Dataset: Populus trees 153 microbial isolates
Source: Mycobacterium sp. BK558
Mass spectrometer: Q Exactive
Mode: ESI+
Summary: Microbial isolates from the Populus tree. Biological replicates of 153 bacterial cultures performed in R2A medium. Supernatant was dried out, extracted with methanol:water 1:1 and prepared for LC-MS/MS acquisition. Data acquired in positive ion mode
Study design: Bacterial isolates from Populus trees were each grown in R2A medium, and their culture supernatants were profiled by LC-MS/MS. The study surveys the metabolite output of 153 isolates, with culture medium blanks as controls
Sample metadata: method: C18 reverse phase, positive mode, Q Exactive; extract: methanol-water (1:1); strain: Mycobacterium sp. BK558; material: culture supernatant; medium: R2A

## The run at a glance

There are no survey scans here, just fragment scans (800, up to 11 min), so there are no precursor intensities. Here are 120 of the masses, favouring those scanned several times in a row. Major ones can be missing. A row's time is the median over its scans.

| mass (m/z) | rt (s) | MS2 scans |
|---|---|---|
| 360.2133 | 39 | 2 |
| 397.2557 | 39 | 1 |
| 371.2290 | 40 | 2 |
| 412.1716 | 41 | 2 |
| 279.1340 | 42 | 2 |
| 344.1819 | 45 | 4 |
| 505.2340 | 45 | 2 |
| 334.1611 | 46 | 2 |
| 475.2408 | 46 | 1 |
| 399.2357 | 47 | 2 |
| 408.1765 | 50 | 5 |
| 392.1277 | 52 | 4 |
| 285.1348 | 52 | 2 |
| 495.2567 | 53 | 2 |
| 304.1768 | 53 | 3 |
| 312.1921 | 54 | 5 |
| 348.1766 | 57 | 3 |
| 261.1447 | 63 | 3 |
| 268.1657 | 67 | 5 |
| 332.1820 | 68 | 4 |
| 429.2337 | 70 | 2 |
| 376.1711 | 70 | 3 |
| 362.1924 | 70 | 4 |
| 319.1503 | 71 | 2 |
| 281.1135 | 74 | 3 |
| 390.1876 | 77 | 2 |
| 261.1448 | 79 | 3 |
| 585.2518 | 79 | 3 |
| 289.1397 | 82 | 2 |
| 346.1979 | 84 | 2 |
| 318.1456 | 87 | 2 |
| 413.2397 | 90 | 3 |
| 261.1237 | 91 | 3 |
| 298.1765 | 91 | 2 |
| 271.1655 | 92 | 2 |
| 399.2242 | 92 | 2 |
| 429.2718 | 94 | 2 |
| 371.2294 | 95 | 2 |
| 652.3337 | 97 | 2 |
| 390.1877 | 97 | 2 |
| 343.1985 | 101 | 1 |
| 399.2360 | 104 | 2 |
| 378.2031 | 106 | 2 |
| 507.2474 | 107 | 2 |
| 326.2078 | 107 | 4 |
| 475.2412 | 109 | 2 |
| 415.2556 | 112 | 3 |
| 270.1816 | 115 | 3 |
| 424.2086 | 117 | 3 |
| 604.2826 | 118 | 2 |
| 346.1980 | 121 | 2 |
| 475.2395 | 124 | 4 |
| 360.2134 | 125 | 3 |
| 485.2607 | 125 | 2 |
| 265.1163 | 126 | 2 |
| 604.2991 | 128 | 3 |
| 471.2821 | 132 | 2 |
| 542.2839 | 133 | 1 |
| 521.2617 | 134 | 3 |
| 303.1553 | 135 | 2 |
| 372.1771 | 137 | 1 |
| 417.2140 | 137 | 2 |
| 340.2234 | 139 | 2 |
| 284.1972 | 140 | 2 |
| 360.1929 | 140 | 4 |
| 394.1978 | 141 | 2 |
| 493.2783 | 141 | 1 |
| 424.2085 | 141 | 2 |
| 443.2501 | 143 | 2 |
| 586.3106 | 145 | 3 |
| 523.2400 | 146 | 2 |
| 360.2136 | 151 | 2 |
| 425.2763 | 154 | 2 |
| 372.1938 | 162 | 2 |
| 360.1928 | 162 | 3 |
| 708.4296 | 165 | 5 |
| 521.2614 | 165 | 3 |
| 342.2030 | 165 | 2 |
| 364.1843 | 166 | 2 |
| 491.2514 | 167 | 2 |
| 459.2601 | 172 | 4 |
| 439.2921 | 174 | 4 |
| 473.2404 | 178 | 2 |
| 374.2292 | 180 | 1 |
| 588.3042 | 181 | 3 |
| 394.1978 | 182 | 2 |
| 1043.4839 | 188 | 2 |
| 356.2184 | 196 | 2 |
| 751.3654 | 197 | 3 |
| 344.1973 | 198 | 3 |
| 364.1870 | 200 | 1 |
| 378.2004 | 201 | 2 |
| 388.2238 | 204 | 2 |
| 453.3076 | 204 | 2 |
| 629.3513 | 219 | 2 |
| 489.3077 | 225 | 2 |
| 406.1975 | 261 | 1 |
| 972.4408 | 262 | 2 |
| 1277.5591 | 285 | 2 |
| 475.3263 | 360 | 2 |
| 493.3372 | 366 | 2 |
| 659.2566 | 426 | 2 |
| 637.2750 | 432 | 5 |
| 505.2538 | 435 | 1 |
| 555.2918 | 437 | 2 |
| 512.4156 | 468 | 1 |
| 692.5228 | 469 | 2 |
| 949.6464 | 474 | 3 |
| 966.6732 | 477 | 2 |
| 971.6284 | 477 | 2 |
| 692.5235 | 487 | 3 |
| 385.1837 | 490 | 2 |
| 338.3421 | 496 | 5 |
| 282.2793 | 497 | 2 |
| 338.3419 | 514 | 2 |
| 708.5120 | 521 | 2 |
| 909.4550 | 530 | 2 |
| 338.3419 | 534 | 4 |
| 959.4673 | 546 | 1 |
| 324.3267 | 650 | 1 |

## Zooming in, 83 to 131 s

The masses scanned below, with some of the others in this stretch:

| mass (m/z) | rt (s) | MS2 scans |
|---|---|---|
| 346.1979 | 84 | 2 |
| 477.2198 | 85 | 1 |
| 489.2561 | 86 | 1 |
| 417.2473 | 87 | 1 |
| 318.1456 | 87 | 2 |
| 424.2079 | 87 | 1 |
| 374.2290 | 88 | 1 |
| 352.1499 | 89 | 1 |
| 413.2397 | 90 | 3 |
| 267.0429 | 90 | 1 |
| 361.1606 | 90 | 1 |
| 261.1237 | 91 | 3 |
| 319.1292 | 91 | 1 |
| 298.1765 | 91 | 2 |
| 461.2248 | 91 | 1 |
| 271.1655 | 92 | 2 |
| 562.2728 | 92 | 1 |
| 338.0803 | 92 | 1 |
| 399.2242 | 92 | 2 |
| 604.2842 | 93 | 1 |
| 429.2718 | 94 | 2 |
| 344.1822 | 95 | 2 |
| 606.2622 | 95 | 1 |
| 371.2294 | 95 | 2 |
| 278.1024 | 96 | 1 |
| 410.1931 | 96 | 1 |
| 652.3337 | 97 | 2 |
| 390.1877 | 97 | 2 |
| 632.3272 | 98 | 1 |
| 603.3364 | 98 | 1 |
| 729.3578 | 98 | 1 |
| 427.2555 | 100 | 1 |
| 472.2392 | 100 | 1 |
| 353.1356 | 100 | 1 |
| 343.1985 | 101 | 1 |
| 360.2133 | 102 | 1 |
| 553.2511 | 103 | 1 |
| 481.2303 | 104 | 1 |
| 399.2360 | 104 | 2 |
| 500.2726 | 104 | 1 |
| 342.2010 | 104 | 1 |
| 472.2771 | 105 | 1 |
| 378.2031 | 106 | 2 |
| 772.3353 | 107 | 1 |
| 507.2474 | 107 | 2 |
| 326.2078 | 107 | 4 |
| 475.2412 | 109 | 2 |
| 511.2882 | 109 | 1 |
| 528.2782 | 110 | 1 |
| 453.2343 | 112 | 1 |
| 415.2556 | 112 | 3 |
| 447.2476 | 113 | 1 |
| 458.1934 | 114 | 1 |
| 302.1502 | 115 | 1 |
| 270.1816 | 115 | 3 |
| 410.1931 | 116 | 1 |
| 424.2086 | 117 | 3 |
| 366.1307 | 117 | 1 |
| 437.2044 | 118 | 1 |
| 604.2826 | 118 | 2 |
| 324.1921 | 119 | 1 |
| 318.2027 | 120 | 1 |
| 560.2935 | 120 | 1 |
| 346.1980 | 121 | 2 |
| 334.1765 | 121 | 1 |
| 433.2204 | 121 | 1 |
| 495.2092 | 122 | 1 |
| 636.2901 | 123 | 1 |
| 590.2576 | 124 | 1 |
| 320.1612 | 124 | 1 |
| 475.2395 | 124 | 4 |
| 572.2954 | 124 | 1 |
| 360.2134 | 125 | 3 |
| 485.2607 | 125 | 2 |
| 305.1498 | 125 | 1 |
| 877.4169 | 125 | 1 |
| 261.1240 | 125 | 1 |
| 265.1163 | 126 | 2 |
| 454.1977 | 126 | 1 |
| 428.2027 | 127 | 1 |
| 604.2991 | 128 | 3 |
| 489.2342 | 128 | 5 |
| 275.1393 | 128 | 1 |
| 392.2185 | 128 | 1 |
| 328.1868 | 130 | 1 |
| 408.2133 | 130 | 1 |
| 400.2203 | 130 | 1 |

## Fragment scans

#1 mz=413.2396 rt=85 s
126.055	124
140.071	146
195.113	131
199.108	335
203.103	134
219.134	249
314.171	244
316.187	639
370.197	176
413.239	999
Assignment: C19H33N4O6+; most likely C19H32N4O6 as [M+H]+. No structure assigned. Likely class: Polypeptides.
Assigned peaks:
- 413.239 = C19H33N4O6+ (precursor)
- 370.197 = C17H28N3O6+ (loss of C2H5N)
- 316.187 = C14H26N3O5+ (loss of C5H7NO)
- 314.171 = C14H24N3O5+ (loss of C5H9NO)
- 219.134 = C9H19N2O4+
- 203.103 = C8H15N2O4+
- 199.108 = C9H15N2O3+
- 195.113 = C10H15N2O2+
- 140.071 = C7H10NO2+
- 126.055 = C6H8NO2+
Candidates for C19H32N4O6 [M+H]+, with the chance of each:
- 0.20 CC(C)C(NC(=O)C(NC(=O)C1CCCN1C(=O)C1CCCN1)C(C)O)C(=O)O (in silico)
- 0.80 not listed

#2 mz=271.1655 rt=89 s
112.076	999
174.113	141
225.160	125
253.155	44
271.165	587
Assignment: C13H23N2O4+; most likely C13H22N2O4 as [M+H]+. No structure assigned. Likely class: Carboxylic acids and derivatives.
Assigned peaks:
- 271.165 = C13H23N2O4+ (precursor)
- 253.155 = C13H21N2O3+ (loss of H2O)
- 225.160 = C12H21N2O2+ (loss of CH2O2)
- 174.113 = C8H16NO3+ (loss of C5H7NO)
- 112.076 = C6H10NO+

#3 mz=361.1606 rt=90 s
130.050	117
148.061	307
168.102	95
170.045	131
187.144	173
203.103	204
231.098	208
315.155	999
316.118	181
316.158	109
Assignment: C15H25N2O8+; most likely C15H24N2O8 as [M+H]+. No structure assigned. Likely class: Carboxylic acids and derivatives.
Assigned peaks:
- 315.155 = C14H23N2O6+ (loss of CH2O2)
- 231.098 = C9H15N2O5+
- 203.103 = C8H15N2O4+
- 187.144 = C9H19N2O2+
- 170.045 = C7H8NO4+
- 168.102 = C9H14NO2+
- 148.061 = C5H10NO4+
- 130.050 = C5H8NO3+

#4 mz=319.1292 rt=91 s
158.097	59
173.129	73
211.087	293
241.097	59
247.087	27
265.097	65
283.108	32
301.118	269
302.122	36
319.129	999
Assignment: Tentative composition C16H19N2O5+.
Assigned peaks:
- 319.129 = C16H19N2O5+ (precursor)
- 301.118 = C16H17N2O4+ (loss of H2O)
- 283.108 = C16H15N2O3+ (loss of 2 H2O)
- 265.097 = C16H13N2O2+ (loss of 3 H2O)
- 247.087 = C16H11N2O+
- 241.097 = C14H13N2O2+ (loss of C2H6O3)
- 211.087 = C13H11N2O+
- 158.097 = C11H12N+

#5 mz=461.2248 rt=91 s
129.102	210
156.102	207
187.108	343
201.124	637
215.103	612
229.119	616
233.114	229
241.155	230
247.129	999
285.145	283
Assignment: C19H33N4O9+; most likely C19H32N4O9 as [M+H]+. No structure assigned.
Assigned peaks:
- 285.145 = C13H21N2O5+
- 247.129 = C10H19N2O5+
- 241.155 = C12H21N2O3+
- 233.114 = C9H17N2O5+
- 229.119 = C10H17N2O4+
- 215.103 = C9H15N2O4+
- 201.124 = C9H17N2O3+
- 187.108 = C8H15N2O3+
- 156.102 = C8H14NO2+

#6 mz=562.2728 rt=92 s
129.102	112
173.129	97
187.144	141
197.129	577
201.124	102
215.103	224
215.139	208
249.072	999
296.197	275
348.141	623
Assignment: C23H40N5O11+; most likely C23H39N5O11 as [M+H]+. No structure assigned.
Assigned peaks:
- 348.141 = C13H22N3O8+
- 296.197 = C15H26N3O3+
- 249.072 = C8H13N2O7+
- 215.139 = C10H19N2O3+
- 215.103 = C9H15N2O4+
- 201.124 = C9H17N2O3+
- 197.129 = C10H17N2O2+
- 187.144 = C9H19N2O2+
- 173.129 = C8H17N2O2+

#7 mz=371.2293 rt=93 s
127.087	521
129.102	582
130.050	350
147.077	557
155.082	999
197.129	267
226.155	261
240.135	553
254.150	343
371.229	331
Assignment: C17H31N4O5+; most likely C17H30N4O5 as [M+H]+. No structure assigned. Likely class: Polypeptides.
Assigned peaks:
- 371.229 = C17H31N4O5+ (precursor)
- 254.150 = C12H20N3O3+
- 240.135 = C11H18N3O3+
- 226.155 = C11H20N3O2+
- 197.129 = C10H17N2O2+
- 155.082 = C7H11N2O2+
- 147.077 = C5H11N2O3+
- 130.050 = C5H8NO3+
- 127.087 = C6H11N2O+

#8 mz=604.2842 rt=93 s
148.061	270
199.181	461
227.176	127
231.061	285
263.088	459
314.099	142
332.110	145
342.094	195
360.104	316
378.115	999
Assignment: C25H42N5O12+; most likely C25H41N5O12 as [M+H]+. No structure assigned. Likely class: Carboxylic acids and derivatives.
Assigned peaks:
- 378.115 = C13H20N3O10+
- 360.104 = C13H18N3O9+
- 342.094 = C13H16N3O8+
- 332.110 = C12H18N3O8+
- 314.099 = C12H16N3O7+
- 263.088 = C9H15N2O7+
- 231.061 = C8H11N2O6+
- 227.176 = C12H23N2O2+
- 199.181 = C11H23N2O+
- 148.061 = C5H10NO4+

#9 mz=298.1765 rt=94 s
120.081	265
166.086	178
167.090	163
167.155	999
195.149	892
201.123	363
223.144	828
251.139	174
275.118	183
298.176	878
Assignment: Tentative composition C14H24N3O4+.
Assigned peaks:
- 298.176 = C14H24N3O4+ (precursor)
- 251.139 = C13H19N2O3+ (loss of CH5NO)
- 223.144 = C12H19N2O2+ (loss of C2H5NO2)
- 201.123 = C9H17N2O3+ (loss of C5H7NO)
- 195.149 = C11H19N2O+
- 167.155 = C10H19N2+
- 166.086 = C9H12NO2+
- 120.081 = C8H10N+

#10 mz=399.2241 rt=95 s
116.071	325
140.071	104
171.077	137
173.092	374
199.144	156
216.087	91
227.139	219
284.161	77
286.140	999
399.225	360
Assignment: C18H31N4O6+; most likely C18H30N4O6 as [M+H]+. No structure assigned. Likely class: Carboxylic acids and derivatives.
Assigned peaks:
- 399.225 = C18H31N4O6+ (precursor)
- 286.140 = C12H20N3O5+
- 284.161 = C13H22N3O4+
- 227.139 = C11H19N2O3+
- 216.087 = C9H14NO5+
- 199.144 = C10H19N2O2+
- 173.092 = C7H13N2O3+
- 171.077 = C7H11N2O3+
- 140.071 = C7H10NO2+
- 116.071 = C5H10NO2+

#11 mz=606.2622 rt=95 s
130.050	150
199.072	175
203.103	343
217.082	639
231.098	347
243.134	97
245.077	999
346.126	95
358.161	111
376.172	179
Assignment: C24H40N5O13+; most likely C24H39N5O13 as [M+H]+. No structure assigned.
Assigned peaks:
- 376.172 = C15H26N3O8+
- 358.161 = C15H24N3O7+
- 346.126 = C13H20N3O8+
- 245.077 = C9H13N2O6+
- 243.134 = C11H19N2O4+
- 231.098 = C9H15N2O5+
- 217.082 = C8H13N2O5+
- 203.103 = C8H15N2O4+
- 199.072 = C8H11N2O4+
- 130.050 = C5H8NO3+

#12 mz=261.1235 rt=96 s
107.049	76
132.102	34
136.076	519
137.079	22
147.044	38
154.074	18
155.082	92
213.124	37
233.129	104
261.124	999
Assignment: Tentative: cyclo(tyrosyl-prolyl) (C14H16N2O3, [M+H]+), O=C1C(Cc2ccc(O)cc2)N=C(O)C2CCCN12, or a close isomer.
Assigned peaks:
- 261.124 = C14H17N2O3+ (precursor)
- 233.129 = C13H17N2O2+ (loss of CO)
- 155.082 = C7H11N2O2+
- 147.044 = C9H7O2+
- 136.076 = C8H10NO+
- 107.049 = C7H7O+

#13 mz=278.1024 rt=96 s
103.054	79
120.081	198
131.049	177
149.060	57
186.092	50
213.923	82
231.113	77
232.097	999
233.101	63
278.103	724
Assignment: C14H16NO5+; most likely C14H15NO5 as [M+H]+. No structure assigned. Likely class: Carboxylic acids and derivatives.
Assigned peaks:
- 278.103 = C14H16NO5+ (precursor)
- 232.097 = C13H14NO3+ (loss of CH2O2)
- 186.092 = C12H12NO+ (loss of C2H4O4)
- 149.060 = C9H9O2+
- 131.049 = C9H7O+
- 120.081 = C8H10N+
- 103.054 = C8H7+
Candidates, with the chance of each:
- 0.13 O=C(O)C1CCC(=O)N1C(Cc1ccccc1)C(=O)O as [M+H]+ (in silico)
- 0.12 2-[[(1R)-1-carboxy-2-phenylethyl]amino]pentanedioic acid, O=C(O)CCC(NC(Cc1ccccc1)C(=O)O)C(=O)O as [M+H-H2O]+
- 0.07 O=C(O)C1CC(=O)N(C(Cc2ccccc2)C(=O)O)C1 as [M+H]+
- 0.04 CC(=CC(=O)O)C(=O)NC(Cc1ccccc1)C(=O)O as [M+H]+
- 0.64 not listed

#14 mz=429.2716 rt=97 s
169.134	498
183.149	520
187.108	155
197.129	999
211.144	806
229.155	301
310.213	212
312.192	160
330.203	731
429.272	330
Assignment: Composition C20H37N4O6+; not identified further. Likely class: Polypeptides.
Assigned peaks:
- 429.272 = C20H37N4O6+ (precursor)
- 330.203 = C15H28N3O5+ (loss of C5H9NO)
- 312.192 = C15H26N3O4+
- 310.213 = C16H28N3O3+
- 229.155 = C11H21N2O3+
- 211.144 = C11H19N2O2+
- 197.129 = C10H17N2O2+
- 187.108 = C8H15N2O3+
- 183.149 = C10H19N2O+
- 169.134 = C9H17N2O+

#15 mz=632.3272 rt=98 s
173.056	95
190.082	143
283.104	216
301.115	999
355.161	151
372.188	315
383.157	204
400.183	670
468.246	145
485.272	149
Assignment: C26H46N7O11+; most likely C26H45N7O11 as [M+H]+. No structure assigned.
Assigned peaks:
- 372.188 = C15H26N5O6+
- 301.115 = C11H17N4O6+
- 283.104 = C11H15N4O5+
- 190.082 = C6H12N3O4+
- 173.056 = C6H9N2O4+

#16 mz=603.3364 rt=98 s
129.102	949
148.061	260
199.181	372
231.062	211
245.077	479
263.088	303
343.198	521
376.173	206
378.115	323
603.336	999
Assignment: C26H47N6O10+; most likely C26H46N6O10 as [M+H]+. No structure assigned.
Assigned peaks:
- 603.336 = C26H47N6O10+ (precursor)
- 378.115 = C13H20N3O10+
- 376.173 = C17H28O9+•
- 245.077 = C9H13N2O6+
- 231.062 = C8H11N2O6+
- 199.181 = C11H23N2O+
- 148.061 = C5H10NO4+

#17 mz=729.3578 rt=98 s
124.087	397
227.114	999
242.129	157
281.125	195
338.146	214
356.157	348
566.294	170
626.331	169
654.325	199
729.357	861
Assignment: C34H49N8O10+; most likely C34H48N8O10 as [M+H]+. No structure assigned. Likely class: Polypeptides.
Assigned peaks:
- 729.357 = C34H49N8O10+ (precursor)
- 654.325 = C32H44N7O8+ (loss of C2H5NO2)
- 626.331 = C31H44N7O7+
- 566.294 = C25H40N7O8+
- 356.157 = C14H22N5O6+
- 281.125 = C12H17N4O4+
- 242.129 = C14H16N3O+
- 227.114 = C9H15N4O3+
- 124.087 = C6H10N3+

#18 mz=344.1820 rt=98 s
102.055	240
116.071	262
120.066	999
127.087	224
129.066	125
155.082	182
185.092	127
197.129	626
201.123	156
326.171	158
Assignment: C15H26N3O6+; most likely C15H25N3O6 as [M+H]+. No structure assigned.
Assigned peaks:
- 326.171 = C15H24N3O5+ (loss of H2O)
- 201.123 = C9H17N2O3+
- 197.129 = C10H17N2O2+
- 185.092 = C8H13N2O3+
- 155.082 = C7H11N2O2+
- 129.066 = C5H9N2O2+
- 127.087 = C6H11N2O+
- 120.066 = C4H10NO3+
- 116.071 = C5H10NO2+
- 102.055 = C4H8NO2+

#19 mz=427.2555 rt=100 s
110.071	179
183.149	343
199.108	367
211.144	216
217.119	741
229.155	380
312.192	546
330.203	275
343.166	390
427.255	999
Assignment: C20H35N4O6+; most likely C20H34N4O6 as [M+H]+. No structure assigned.
Assigned peaks:
- 427.255 = C20H35N4O6+ (precursor)
- 330.203 = C15H28N3O5+ (loss of C5H7NO)
- 312.192 = C15H26N3O4+
- 229.155 = C11H21N2O3+
- 217.119 = C9H17N2O4+
- 211.144 = C11H19N2O2+
- 199.108 = C9H15N2O3+
- 183.149 = C10H19N2O+
- 110.071 = C5H8N3+

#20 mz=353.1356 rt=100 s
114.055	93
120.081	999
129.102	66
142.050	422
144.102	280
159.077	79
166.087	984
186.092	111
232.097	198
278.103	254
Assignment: C16H21N2O7+; most likely C16H20N2O7 as [M+H]+. No structure assigned. Likely class: Carboxylic acids and derivatives.
Assigned peaks:
- 278.103 = C14H16NO5+ (loss of C2H5NO2)
- 232.097 = C13H14NO3+
- 186.092 = C12H12NO+
- 166.087 = C9H12NO2+
- 159.077 = C6H11N2O3+
- 144.102 = C7H14NO2+
- 142.050 = C6H8NO3+
- 120.081 = C8H10N+
- 114.055 = C5H8NO2+
Candidates for C16H20N2O7 [M+H]+, with the chance of each:
- 0.13 O=C(O)CNC(CCC(=O)NC(Cc1ccccc1)C(=O)O)C(=O)O (in silico)
- 0.05 O=C(O)CNC(=O)CCC(NC(Cc1ccccc1)C(=O)O)C(=O)O (in silico)
- 0.82 not listed

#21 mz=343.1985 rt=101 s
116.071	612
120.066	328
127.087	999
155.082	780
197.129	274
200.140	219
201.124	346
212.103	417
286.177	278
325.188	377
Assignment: Composition C15H27N4O5+; not identified further. Likely class: Polypeptides.
Assigned peaks:
- 325.188 = C15H25N4O4+ (loss of H2O)
- 286.177 = C13H24N3O4+ (loss of C2H3NO)
- 212.103 = C9H14N3O3+
- 201.124 = C9H17N2O3+
- 200.140 = C9H18N3O2+
- 197.129 = C10H17N2O2+
- 155.082 = C7H11N2O2+
- 127.087 = C6H11N2O+
- 120.066 = C4H10NO3+
- 116.071 = C5H10NO2+

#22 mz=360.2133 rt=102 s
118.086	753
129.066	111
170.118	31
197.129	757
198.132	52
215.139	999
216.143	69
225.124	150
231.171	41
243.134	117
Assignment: C16H30N3O6+; most likely C16H29N3O6 as [M+H]+. No structure assigned.
Assigned peaks:
- 243.134 = C11H19N2O4+
- 231.171 = C11H23N2O3+
- 225.124 = C11H17N2O3+
- 215.139 = C10H19N2O3+
- 197.129 = C10H17N2O2+
- 129.066 = C5H9N2O2+
- 118.086 = C5H12NO2+
Candidates for C16H29N3O6 [M+H]+, with the chance of each:
- 0.20 Glu-Leu-Val, CC(C)CC(NC(=O)C(N)CCC(=O)O)C(=O)NC(C(=O)O)C(C)C
- 0.07 Glu-Ile-Val, CCC(C)C(NC(=O)C(N)CCC(=O)O)C(=O)NC(C(=O)O)C(C)C
- 0.73 not listed

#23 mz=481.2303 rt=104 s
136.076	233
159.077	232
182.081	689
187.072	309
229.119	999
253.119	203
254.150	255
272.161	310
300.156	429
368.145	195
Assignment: C22H33N4O8+; most likely C22H32N4O8 as [M+H]+. No structure assigned. Likely class: Polypeptides.
Assigned peaks:
- 368.145 = C16H22N3O7+
- 300.156 = C13H22N3O5+
- 272.161 = C12H22N3O4+
- 254.150 = C12H20N3O3+
- 253.119 = C12H17N2O4+
- 229.119 = C10H17N2O4+
- 187.072 = C7H11N2O4+
- 182.081 = C9H12NO3+
- 159.077 = C6H11N2O3+
- 136.076 = C8H10NO+

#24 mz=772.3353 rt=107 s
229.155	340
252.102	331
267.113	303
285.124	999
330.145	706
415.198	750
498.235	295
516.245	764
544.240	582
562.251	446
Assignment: Not annotated.

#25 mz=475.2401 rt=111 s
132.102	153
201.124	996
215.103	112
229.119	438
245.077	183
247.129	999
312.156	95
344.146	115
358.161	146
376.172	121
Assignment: C20H35N4O9+; most likely C20H34N4O9 as [M+H]+. No structure assigned. A better scan would help confirm this.
Assigned peaks:
- 376.172 = C15H26N3O8+ (loss of C5H9NO)
- 358.161 = C15H24N3O7+
- 344.146 = C14H22N3O7+
- 312.156 = C14H22N3O5+
- 247.129 = C10H19N2O5+
- 245.077 = C9H13N2O6+
- 229.119 = C10H17N2O4+
- 215.103 = C9H15N2O4+
- 201.124 = C9H17N2O3+
- 132.102 = C6H14NO2+

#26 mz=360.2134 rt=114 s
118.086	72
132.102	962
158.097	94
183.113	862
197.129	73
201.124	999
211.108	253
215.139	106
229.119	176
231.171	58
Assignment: Tentatively Glu-Val-Leu, CC(C)CC(NC(=O)C(NC(=O)C(N)CCC(=O)O)C(C)C)C(=O)O or a related isomer (C16H29N3O6, [M+H]+).
Assigned peaks:
- 231.171 = C11H23N2O3+
- 229.119 = C10H17N2O4+
- 215.139 = C10H19N2O3+
- 211.108 = C10H15N2O3+
- 201.124 = C9H17N2O3+
- 197.129 = C10H17N2O2+
- 183.113 = C9H15N2O2+
- 158.097 = C11H12N+
- 132.102 = C6H14NO2+
- 118.086 = C5H12NO2+

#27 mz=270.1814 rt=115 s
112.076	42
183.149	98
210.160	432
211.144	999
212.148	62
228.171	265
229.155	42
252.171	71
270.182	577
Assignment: C13H24N3O3+; most likely C13H23N3O3 as [M+H]+. No structure assigned. Likely class: Carboxylic acids and derivatives.
Assigned peaks:
- 270.182 = C13H24N3O3+ (precursor)
- 252.171 = C13H22N3O2+ (loss of H2O)
- 229.155 = C11H21N2O3+ (loss of C2H3N)
- 228.171 = C11H22N3O2+ (loss of C2H2O)
- 211.144 = C11H19N2O2+ (loss of C2H5NO)
- 210.160 = C11H20N3O+ (loss of C2H4O2)
- 183.149 = C10H19N2O+ (loss of C3H5NO2)
- 112.076 = C6H10NO+

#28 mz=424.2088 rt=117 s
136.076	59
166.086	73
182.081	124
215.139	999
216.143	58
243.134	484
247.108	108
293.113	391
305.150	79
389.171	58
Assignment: Tentatively Ile-Tyr-Glu, CCC(C)C(N)C(=O)NC(Cc1ccc(O)cc1)C(=O)NC(CCC(=O)O)C(=O)O or a related isomer (C20H29N3O7, [M+H]+).
Assigned peaks:
- 389.171 = C20H25N2O6+ (loss of H2O + NH3)
- 305.150 = C16H21N2O4+
- 293.113 = C14H17N2O5+
- 247.108 = C13H15N2O3+
- 243.134 = C11H19N2O4+
- 215.139 = C10H19N2O3+
- 182.081 = C9H12NO3+
- 166.086 = C9H12NO2+
- 136.076 = C8H10NO+

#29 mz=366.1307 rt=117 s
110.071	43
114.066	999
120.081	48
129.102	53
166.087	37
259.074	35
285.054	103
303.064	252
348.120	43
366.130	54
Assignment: Small ions: 114.066 C4H8N3O+. Tentative formulas, best first: C17H16N7O3+ 0.42.

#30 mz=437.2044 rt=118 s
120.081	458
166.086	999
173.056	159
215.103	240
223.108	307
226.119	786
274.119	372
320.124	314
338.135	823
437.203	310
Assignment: C20H29N4O7+; most likely C20H28N4O7 as [M+H]+. No structure assigned.
Assigned peaks:
- 437.203 = C20H29N4O7+ (precursor)
- 338.135 = C15H20N3O6+ (loss of C5H9NO)
- 320.124 = C15H18N3O5+
- 274.119 = C14H16N3O3+
- 226.119 = C10H16N3O3+
- 223.108 = C11H15N2O3+
- 215.103 = C9H15N2O4+
- 173.056 = C6H9N2O4+
- 166.086 = C9H12NO2+
- 120.081 = C8H10N+

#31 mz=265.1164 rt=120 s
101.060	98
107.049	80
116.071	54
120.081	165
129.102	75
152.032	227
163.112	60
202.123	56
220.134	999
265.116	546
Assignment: Small ions: 120.081 C8H10N+, 116.071 C5H10NO2+, 107.049 C7H7O+, 101.060 C5H9O2+. Commonly read as 120.081 (phenylalanine immonium), though other structures fit.

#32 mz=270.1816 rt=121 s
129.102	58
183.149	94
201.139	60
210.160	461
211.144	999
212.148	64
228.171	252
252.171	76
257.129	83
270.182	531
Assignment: C13H24N3O3+; most likely C13H23N3O3 as [M+H]+. No structure assigned. Likely class: Carboxylic acids and derivatives.
Assigned peaks:
- 270.182 = C13H24N3O3+ (precursor)
- 252.171 = C13H22N3O2+ (loss of H2O)
- 228.171 = C11H22N3O2+ (loss of C2H2O)
- 211.144 = C11H19N2O2+ (loss of C2H5NO)
- 210.160 = C11H20N3O+ (loss of C2H4O2)
- 183.149 = C10H19N2O+ (loss of C3H5NO2)

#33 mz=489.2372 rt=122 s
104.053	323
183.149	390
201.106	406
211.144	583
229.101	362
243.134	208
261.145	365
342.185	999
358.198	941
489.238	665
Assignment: Tentative composition C21H37N4O7S+.
Assigned peaks:
- 489.238 = C21H37N4O7S+ (precursor)
- 358.198 = C16H28N3O6+
- 342.185 = C16H28N3O3S+
- 261.145 = C11H21N2O5+
- 243.134 = C11H19N2O4+
- 211.144 = C11H19N2O2+
- 201.106 = C9H17N2OS+
- 183.149 = C10H19N2O+
- 104.053 = C4H10NS+

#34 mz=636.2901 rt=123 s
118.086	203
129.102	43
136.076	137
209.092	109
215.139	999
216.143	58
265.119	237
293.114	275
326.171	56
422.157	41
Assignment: C29H42N5O11+; most likely C29H41N5O11 as [M+H]+. No structure assigned. Likely class: Polypeptides.
Assigned peaks:
- 422.157 = C19H24N3O8+
- 326.171 = C15H24N3O5+
- 293.114 = C14H17N2O5+
- 265.119 = C13H17N2O4+
- 215.139 = C10H19N2O3+
- 209.092 = C10H13N2O3+
- 136.076 = C8H10NO+
- 118.086 = C5H12NO2+
Candidates for C29H41N5O11 [M+H]+, with the chance of each:
- 0.16 CC(C)C(NC(=O)C1CCCN1C(=O)C(CCC(=O)O)NC(=O)C(CCC(=O)O)NC(=O)C(N)Cc1ccc(O)cc1)C(=O)O (in silico)
- 0.84 not listed

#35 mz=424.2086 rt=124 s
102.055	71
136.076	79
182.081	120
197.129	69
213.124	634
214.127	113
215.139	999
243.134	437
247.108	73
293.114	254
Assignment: Tentatively Ile-Tyr-Glu, CCC(C)C(N)C(=O)NC(Cc1ccc(O)cc1)C(=O)NC(CCC(=O)O)C(=O)O or a related isomer (C20H29N3O7, [M+H]+).
Assigned peaks:
- 293.114 = C14H17N2O5+
- 247.108 = C13H15N2O3+
- 243.134 = C11H19N2O4+
- 215.139 = C10H19N2O3+
- 213.124 = C10H17N2O3+
- 197.129 = C10H17N2O2+
- 182.081 = C9H12NO3+
- 136.076 = C8H10NO+
- 102.055 = C4H8NO2+

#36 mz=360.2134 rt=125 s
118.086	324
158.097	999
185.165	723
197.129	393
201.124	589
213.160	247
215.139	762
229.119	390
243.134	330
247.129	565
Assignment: Tentatively Ile-Val-Glu, CCC(C)C(N)C(=O)NC(C(=O)NC(CCC(=O)O)C(=O)O)C(C)C or a related isomer (C16H29N3O6, [M+H]+).
Assigned peaks:
- 247.129 = C10H19N2O5+
- 243.134 = C11H19N2O4+
- 229.119 = C10H17N2O4+
- 215.139 = C10H19N2O3+
- 213.160 = C11H21N2O2+
- 201.124 = C9H17N2O3+
- 197.129 = C10H17N2O2+
- 185.165 = C10H21N2O+
- 158.097 = C11H12N+
- 118.086 = C5H12NO2+

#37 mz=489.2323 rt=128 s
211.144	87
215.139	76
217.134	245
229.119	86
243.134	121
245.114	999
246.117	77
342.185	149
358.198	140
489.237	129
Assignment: Unassigned.

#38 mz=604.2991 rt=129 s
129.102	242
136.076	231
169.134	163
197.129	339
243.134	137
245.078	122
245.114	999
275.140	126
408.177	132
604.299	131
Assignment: C29H42N5O9+; most likely C29H41N5O9 as [M+H]+. No structure assigned.
Assigned peaks:
- 604.299 = C29H42N5O9+ (precursor)
- 408.177 = C19H26N3O7+
- 275.140 = C15H19N2O3+
- 245.114 = C10H17N2O5+
- 245.078 = C9H13N2O6+
- 243.134 = C11H19N2O4+
- 197.129 = C10H17N2O2+
- 169.134 = C9H17N2O+
- 136.076 = C8H10NO+

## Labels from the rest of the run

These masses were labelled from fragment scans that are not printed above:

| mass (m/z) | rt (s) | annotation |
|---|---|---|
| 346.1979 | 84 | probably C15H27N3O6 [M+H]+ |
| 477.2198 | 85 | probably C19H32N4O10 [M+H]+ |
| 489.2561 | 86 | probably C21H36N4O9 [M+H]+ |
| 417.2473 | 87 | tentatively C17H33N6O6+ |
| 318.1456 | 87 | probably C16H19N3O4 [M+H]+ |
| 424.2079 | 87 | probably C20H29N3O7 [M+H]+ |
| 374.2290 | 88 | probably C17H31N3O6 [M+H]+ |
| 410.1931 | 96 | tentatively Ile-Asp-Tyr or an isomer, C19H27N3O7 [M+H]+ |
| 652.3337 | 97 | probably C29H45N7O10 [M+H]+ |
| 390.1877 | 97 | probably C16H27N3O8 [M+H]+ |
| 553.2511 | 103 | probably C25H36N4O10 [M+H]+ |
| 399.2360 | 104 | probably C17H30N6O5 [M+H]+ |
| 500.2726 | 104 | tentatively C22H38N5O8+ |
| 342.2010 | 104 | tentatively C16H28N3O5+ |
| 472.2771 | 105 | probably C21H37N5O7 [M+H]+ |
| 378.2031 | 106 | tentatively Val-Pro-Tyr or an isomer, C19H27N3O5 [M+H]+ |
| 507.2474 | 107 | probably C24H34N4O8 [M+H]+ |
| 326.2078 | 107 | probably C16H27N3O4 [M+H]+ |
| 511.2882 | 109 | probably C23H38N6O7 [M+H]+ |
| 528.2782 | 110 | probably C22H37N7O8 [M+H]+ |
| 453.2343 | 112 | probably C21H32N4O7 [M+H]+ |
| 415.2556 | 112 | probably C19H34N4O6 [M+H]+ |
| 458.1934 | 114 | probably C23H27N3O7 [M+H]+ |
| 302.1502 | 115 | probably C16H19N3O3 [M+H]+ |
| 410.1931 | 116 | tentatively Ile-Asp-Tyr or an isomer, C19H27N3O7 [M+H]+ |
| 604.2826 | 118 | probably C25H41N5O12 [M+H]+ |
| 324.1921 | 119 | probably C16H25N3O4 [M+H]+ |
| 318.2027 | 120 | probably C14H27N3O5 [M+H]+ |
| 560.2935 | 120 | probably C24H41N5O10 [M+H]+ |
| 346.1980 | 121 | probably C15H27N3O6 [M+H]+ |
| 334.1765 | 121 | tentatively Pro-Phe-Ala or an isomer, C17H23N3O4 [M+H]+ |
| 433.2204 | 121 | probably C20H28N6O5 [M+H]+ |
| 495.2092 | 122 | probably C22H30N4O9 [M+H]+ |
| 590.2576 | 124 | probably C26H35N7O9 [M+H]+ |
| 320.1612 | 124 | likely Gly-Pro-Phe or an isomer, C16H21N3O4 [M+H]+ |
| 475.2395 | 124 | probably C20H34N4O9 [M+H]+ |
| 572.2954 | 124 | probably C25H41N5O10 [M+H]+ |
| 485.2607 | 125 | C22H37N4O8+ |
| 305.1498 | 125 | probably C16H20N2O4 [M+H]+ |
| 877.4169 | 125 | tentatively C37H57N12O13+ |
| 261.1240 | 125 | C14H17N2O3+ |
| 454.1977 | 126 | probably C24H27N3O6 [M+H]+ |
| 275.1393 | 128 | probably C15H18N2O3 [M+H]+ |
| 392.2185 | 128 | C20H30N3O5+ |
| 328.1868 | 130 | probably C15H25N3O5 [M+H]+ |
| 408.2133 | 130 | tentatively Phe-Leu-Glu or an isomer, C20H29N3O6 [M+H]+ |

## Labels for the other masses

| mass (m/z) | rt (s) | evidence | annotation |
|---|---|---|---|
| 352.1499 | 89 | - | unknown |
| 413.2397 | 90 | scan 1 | probably C19H32N4O6 [M+H]+ |
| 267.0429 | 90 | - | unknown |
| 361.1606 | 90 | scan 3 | probably C15H24N2O8 [M+H]+ |
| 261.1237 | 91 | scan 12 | tentatively cyclo(tyrosyl-prolyl) or an isomer, C14H16N2O3 [M+H]+ |
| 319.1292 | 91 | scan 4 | tentatively C16H19N2O5+ |
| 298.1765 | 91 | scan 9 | tentatively C14H24N3O4+ |
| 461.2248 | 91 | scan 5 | probably C19H32N4O9 [M+H]+ |
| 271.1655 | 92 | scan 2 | probably C13H22N2O4 [M+H]+ |
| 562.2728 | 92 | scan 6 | probably C23H39N5O11 [M+H]+ |
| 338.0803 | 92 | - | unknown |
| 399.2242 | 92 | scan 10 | probably C18H30N4O6 [M+H]+ |
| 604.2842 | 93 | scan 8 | probably C25H41N5O12 [M+H]+ |
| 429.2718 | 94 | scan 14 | C20H37N4O6+ |
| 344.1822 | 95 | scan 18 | probably C15H25N3O6 [M+H]+ |
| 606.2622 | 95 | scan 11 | probably C24H39N5O13 [M+H]+ |
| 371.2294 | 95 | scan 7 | probably C17H30N4O5 [M+H]+ |
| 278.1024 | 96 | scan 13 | probably C14H15NO5 [M+H]+ |
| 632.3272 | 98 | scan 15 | probably C26H45N7O11 [M+H]+ |
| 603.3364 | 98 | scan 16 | probably C26H46N6O10 [M+H]+ |
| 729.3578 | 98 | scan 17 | probably C34H48N8O10 [M+H]+ |
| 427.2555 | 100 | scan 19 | probably C20H34N4O6 [M+H]+ |
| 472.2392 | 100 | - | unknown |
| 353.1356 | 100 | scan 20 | probably C16H20N2O7 [M+H]+ |
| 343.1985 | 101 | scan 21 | C15H27N4O5+ |
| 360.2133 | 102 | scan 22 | probably C16H29N3O6 [M+H]+ |
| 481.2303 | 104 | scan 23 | probably C22H32N4O8 [M+H]+ |
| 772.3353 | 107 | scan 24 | unknown |
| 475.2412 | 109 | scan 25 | probably C20H34N4O9 [M+H]+ |
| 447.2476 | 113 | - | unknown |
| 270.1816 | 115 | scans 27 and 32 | probably C13H23N3O3 [M+H]+ |
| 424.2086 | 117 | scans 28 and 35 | tentatively Ile-Tyr-Glu or an isomer, C20H29N3O7 [M+H]+ |
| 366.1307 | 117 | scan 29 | unknown |
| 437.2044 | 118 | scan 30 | probably C20H28N4O7 [M+H]+ |
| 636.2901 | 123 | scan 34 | probably C29H41N5O11 [M+H]+ |
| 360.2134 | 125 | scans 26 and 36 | tentatively Glu-Val-Leu or an isomer, C16H29N3O6 [M+H]+ |
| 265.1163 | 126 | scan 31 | unknown |
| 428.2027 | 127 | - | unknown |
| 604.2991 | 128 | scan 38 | probably C29H41N5O9 [M+H]+ |
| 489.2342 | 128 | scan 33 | tentatively C21H37N4O7S+ |
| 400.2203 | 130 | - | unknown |